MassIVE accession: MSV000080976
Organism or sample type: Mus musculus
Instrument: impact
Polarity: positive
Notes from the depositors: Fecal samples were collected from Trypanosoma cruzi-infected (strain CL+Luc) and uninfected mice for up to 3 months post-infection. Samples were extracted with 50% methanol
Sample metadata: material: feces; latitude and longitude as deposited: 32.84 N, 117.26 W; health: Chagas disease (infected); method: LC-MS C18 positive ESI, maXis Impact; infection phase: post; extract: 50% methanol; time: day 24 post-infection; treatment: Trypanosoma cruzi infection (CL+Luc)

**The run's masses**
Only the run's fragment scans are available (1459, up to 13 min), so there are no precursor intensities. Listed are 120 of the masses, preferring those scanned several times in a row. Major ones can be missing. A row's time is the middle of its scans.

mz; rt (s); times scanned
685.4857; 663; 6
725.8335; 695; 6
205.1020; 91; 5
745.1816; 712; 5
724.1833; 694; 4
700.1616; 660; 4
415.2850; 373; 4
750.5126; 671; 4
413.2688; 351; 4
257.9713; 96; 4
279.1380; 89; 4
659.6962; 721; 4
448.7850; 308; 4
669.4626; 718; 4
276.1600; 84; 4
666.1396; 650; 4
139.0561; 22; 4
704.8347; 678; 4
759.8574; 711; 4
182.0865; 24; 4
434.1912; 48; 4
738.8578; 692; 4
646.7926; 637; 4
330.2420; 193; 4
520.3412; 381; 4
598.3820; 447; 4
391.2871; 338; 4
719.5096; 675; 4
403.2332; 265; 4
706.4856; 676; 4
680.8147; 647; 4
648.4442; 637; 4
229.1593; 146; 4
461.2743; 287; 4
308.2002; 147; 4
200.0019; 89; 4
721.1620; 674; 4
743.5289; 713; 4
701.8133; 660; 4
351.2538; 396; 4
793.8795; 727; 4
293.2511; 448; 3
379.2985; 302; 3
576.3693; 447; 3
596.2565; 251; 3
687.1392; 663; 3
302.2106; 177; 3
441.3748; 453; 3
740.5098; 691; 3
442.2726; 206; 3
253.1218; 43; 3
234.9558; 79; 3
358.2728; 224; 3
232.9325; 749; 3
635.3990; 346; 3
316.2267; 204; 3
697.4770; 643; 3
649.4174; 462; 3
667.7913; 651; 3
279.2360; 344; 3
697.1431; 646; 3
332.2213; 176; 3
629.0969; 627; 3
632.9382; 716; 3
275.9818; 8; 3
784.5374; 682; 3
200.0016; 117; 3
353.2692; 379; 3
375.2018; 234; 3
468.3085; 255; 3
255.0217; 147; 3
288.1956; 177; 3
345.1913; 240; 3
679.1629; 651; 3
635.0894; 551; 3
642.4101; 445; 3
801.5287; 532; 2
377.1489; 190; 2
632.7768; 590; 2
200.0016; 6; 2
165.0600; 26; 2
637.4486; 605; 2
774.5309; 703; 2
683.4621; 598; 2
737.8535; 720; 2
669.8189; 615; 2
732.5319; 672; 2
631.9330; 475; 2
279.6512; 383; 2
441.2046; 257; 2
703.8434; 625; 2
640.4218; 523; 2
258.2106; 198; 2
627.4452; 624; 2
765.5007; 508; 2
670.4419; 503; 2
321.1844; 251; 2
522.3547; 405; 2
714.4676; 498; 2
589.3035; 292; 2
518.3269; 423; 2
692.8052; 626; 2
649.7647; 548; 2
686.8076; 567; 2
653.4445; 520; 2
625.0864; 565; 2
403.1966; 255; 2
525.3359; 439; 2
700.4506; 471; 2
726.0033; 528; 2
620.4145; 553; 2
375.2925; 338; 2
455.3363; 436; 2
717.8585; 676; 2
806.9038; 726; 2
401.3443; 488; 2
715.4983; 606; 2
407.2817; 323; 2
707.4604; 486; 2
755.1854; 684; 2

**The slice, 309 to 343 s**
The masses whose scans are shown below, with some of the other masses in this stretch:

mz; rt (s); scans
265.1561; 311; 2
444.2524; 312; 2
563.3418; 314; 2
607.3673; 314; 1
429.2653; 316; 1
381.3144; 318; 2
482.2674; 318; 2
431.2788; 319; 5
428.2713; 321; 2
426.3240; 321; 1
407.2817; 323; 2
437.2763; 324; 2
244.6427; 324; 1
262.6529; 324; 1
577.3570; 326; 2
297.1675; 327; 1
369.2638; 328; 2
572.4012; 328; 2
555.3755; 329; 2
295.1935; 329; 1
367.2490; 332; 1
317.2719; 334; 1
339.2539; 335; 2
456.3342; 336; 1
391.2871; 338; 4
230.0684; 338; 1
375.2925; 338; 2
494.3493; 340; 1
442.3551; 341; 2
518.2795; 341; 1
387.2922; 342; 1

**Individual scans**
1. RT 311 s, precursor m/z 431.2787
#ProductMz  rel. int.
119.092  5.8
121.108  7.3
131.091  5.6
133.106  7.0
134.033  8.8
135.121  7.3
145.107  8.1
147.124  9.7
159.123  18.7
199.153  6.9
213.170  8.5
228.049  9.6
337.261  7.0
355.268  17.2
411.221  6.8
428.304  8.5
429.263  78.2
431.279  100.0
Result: Composition C24H40NaO5+; not identified further.

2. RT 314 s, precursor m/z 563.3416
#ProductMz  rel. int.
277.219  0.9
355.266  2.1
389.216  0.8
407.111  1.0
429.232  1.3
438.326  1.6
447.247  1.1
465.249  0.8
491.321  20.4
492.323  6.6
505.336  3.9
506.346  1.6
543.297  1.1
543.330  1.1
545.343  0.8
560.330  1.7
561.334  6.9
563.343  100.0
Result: Ion formula probably C27H51N2O8S+. This scan alone may not settle the call.
Peak formulas, by exact mass:
- 563.343 = C27H51N2O8S+ precursor
- 505.336 = C25H49N2O6S+ (loss of C2H2O2)
- 491.321 = C24H47N2O6S+ (loss of C3H4O2)
- 277.219 = C18H29O2+
Ranked candidates for C27H50N2O8S [M+H]+:
- C[N+](C)(C)CC(CC(=O)[O-])OC(=O)CCCCCCCC=CCCCCCCCC(=O)NCCS(=O)(=O)O (in silico): 0.12
- not listed: 0.88

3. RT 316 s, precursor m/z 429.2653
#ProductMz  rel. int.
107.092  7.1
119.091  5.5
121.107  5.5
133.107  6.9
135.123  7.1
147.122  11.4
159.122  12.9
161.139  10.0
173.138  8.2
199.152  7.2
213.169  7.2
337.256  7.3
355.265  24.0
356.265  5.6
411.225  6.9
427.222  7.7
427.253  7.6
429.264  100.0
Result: Ion formula probably C24H38NaO5+. This scan alone may not settle the call.

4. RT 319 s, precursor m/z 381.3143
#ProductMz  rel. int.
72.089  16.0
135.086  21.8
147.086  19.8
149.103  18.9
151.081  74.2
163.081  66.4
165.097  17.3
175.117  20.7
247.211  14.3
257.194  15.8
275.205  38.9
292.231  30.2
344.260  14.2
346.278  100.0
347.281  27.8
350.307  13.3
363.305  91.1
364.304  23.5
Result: Ion formula probably C22H41N2O3+. This scan alone may not settle the call. Much of the strong signal is not assigned to this ion.

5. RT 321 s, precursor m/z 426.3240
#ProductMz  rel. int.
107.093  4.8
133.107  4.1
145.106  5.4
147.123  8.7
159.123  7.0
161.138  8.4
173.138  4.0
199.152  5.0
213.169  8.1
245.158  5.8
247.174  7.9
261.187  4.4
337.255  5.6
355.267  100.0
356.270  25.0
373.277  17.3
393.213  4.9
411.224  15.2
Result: [M+NH4]+ of C24H40O5; a weak lead is cholic acid, CC(CCC(=O)O)C1CCC2C3C(O)CC4CC(O)CCC4(C)C3CC(O)C12C or something close to it. This scan alone may not settle the call.
Peak formulas, by exact mass:
- 373.277 = C24H37O3+ (loss of 2 H2O + NH3)
- 355.267 = C24H35O2+
- 337.255 = C24H33O+
Ranked candidates for C24H40O5 [M+NH4]+:
- cholic acid, CC(CCC(=O)O)C1CCC2C3C(O)CC4CC(O)CCC4(C)C3CC(O)C12C: 0.08
- 1,3,12-Trihydroxycholan-24-oic acid, CC(CCC(=O)O)C1CCC2C3CCC4CC(O)CC(O)C4(C)C3CC(O)C12C: 0.04
- CC(CCC(=O)O)C1CC(O)C2C3CCC4CC(O)CCC4(C)C3C(O)CC12C: 0.03
- not listed: 0.85

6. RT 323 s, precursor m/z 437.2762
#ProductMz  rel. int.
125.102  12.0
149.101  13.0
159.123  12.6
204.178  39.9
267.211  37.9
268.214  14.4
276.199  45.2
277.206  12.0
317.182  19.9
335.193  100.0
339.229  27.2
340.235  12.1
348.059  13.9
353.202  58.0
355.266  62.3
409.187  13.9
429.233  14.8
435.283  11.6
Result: No confident formula. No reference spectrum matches.

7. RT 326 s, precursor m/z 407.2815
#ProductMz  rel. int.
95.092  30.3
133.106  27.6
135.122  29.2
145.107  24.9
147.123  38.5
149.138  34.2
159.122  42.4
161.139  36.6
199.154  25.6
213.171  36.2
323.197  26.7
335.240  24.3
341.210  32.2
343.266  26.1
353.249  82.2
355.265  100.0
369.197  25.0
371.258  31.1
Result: Composition C24H39O5+; not identified further. Much of the strong signal is not assigned to this ion.

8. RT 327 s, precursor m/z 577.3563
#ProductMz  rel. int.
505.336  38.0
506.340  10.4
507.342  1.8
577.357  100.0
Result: Likely formula C27H54O11 ([M+Na]+, ion C27H54NaO11+). Another ion of the same compound would help confirm this.

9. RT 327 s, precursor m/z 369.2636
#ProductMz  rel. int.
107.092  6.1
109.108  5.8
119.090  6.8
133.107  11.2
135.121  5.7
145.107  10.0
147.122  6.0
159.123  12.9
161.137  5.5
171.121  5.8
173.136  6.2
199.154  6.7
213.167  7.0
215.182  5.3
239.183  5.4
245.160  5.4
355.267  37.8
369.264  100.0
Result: Ion formula probably C21H37O5+. Another ion of the same compound would help confirm this.

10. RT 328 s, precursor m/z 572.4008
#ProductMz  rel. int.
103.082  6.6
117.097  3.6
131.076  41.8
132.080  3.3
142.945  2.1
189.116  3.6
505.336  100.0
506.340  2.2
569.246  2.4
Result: Elutes with scan 8, and together they fit one molecule, C27H54O11, as [M+Na]+ there and [M+NH4]+ here. That would make the ion C27H58NO11+.
Peak formulas, by exact mass:
- 505.336 = C26H49O9+
Ranked candidates for C27H54O11 [M+NH4]+:
- CC(O)COC(C)COC(C)COC(C)COC(C)COC(C)COC(C)COC(C)COC(C)C(=O)O (in silico): 0.17
- CC(O)COC(C)COC(C)COC(C)C(=O)OC(C)COC(C)COC(C)COC(C)COC(C)CO: 0.05
- CC(O)COC(C)COC(C)COC(C)COC(C)COC(C)COC(C)COC(C)COCCC(=O)O: 0.03
- not listed: 0.75

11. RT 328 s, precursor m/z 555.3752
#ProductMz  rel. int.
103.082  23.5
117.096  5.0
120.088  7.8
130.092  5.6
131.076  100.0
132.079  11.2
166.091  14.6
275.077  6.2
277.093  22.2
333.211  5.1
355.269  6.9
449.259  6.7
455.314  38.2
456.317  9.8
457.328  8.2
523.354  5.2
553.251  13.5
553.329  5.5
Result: Comes out with scan 8, and together they fit one molecule, C27H54O11, as [M+Na]+ there and [M+H]+ here. The ion is then C27H55O11+.

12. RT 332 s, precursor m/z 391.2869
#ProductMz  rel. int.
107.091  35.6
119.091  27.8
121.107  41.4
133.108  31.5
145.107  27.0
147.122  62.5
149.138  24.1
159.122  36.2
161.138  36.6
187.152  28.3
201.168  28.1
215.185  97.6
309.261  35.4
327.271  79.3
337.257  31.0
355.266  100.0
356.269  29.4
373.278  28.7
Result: Composition C24H39O4+; not identified further. This scan alone may not settle the call. Much of the strong signal is not assigned to this ion.

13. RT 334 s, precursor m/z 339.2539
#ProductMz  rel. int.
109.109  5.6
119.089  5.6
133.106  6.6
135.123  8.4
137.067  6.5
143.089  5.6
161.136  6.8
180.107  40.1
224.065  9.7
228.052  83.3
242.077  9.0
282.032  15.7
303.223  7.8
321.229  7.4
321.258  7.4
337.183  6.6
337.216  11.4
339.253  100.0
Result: Composition C18H36NaO4+; not identified further. Another ion of the same compound would help confirm this. Much of the strong signal is not assigned to this ion.

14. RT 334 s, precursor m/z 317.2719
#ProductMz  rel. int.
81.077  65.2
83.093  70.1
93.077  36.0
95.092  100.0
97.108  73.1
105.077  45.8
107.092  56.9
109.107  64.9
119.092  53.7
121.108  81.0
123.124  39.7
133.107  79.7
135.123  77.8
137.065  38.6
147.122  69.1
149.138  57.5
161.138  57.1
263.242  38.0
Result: Likely formula C18H36O4 ([M+H]+, ion C18H37O4+). Much of the strong signal is not assigned to this ion.

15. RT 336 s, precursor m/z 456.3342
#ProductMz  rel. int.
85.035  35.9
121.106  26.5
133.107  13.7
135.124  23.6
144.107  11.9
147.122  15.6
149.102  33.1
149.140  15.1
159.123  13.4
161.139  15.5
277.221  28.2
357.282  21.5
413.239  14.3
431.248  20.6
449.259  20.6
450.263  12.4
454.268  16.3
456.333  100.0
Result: Composition C25H46NO6+; not identified further. This scan alone may not settle the call. Much of the strong signal is not assigned to this ion.

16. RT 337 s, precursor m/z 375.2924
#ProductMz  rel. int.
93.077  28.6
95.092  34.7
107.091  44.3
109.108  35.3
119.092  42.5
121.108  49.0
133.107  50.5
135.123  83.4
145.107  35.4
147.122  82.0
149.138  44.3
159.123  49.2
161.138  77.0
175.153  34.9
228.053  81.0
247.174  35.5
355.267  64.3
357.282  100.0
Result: Composition C24H39O3+; not identified further. Much of the strong signal is not assigned to this ion.

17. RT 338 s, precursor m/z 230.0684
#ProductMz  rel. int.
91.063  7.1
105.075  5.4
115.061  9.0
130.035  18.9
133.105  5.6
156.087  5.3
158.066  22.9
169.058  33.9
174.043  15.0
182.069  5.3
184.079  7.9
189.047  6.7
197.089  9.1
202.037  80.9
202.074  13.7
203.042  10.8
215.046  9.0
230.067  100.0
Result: Precursor loses CO to 202.074, C2H4 to 202.037. Candidate ion formulas, none certain: C10H16NOS2+ 0.14; C9H12NO6+ 0.13. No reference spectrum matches.

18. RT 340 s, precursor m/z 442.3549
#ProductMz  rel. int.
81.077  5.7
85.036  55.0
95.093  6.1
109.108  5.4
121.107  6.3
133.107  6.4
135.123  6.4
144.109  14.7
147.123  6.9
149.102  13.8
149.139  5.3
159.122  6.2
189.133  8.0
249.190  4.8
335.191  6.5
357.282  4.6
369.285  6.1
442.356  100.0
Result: Ion formula probably C25H48NO5+. This scan alone may not settle the call.

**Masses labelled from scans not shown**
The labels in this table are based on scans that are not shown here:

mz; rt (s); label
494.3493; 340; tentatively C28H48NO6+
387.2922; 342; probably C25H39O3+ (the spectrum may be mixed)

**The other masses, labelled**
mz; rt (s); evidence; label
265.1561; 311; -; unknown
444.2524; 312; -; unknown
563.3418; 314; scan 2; tentatively C27H51N2O8S+
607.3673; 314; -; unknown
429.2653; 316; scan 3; tentatively C24H38NaO5+
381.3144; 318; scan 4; tentatively C22H41N2O3+ (the spectrum may be mixed)
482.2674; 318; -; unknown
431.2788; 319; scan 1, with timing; probably [M+Na]+ of the molecule that gives 426.3240 (tentatively cholic acid or an isomer)
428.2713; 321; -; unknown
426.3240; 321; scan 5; tentatively cholic acid or an isomer, C24H40O5 [M+NH4]+
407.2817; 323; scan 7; probably C24H39O5+ (the spectrum may be mixed)
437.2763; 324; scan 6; unknown
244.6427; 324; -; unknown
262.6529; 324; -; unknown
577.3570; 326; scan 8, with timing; probably [M+Na]+ of the molecule that gives 572.4012 (C27H54O11)
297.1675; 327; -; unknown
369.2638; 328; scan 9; tentatively C21H37O5+
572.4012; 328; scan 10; probably C27H54O11 [M+NH4]+
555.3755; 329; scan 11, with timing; probably [M+H]+ of the molecule that gives 572.4012 (C27H54O11)
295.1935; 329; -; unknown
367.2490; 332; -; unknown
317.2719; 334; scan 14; probably C18H36O4 [M+H]+ (the spectrum may be mixed)
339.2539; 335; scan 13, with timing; probably [M+Na]+ of the molecule that gives 317.2719 (C18H36O4)
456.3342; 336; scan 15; probably C25H46NO6+ (the spectrum may be mixed)
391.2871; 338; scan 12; probably C24H39O4+ (the spectrum may be mixed)
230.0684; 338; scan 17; unknown
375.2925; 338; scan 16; probably C24H39O3+ (the spectrum may be mixed)
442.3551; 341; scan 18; tentatively C25H48NO5+
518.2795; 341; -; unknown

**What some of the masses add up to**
- At 321 s, 2 masses probably come from one molecule, tentatively cholic acid or an isomer (C24H40O5): 426.3240 [M+NH4]+ and 431.2788 [M+Na]+.
- At 328 s, 3 masses probably come from one molecule, C27H54O11: 572.4012 [M+NH4]+, 555.3755 [M+H]+ and 577.3570 [M+Na]+.
- At 334 s, 2 masses probably come from one molecule, C18H36O4: 317.2719 [M+H]+ and 339.2539 [M+Na]+.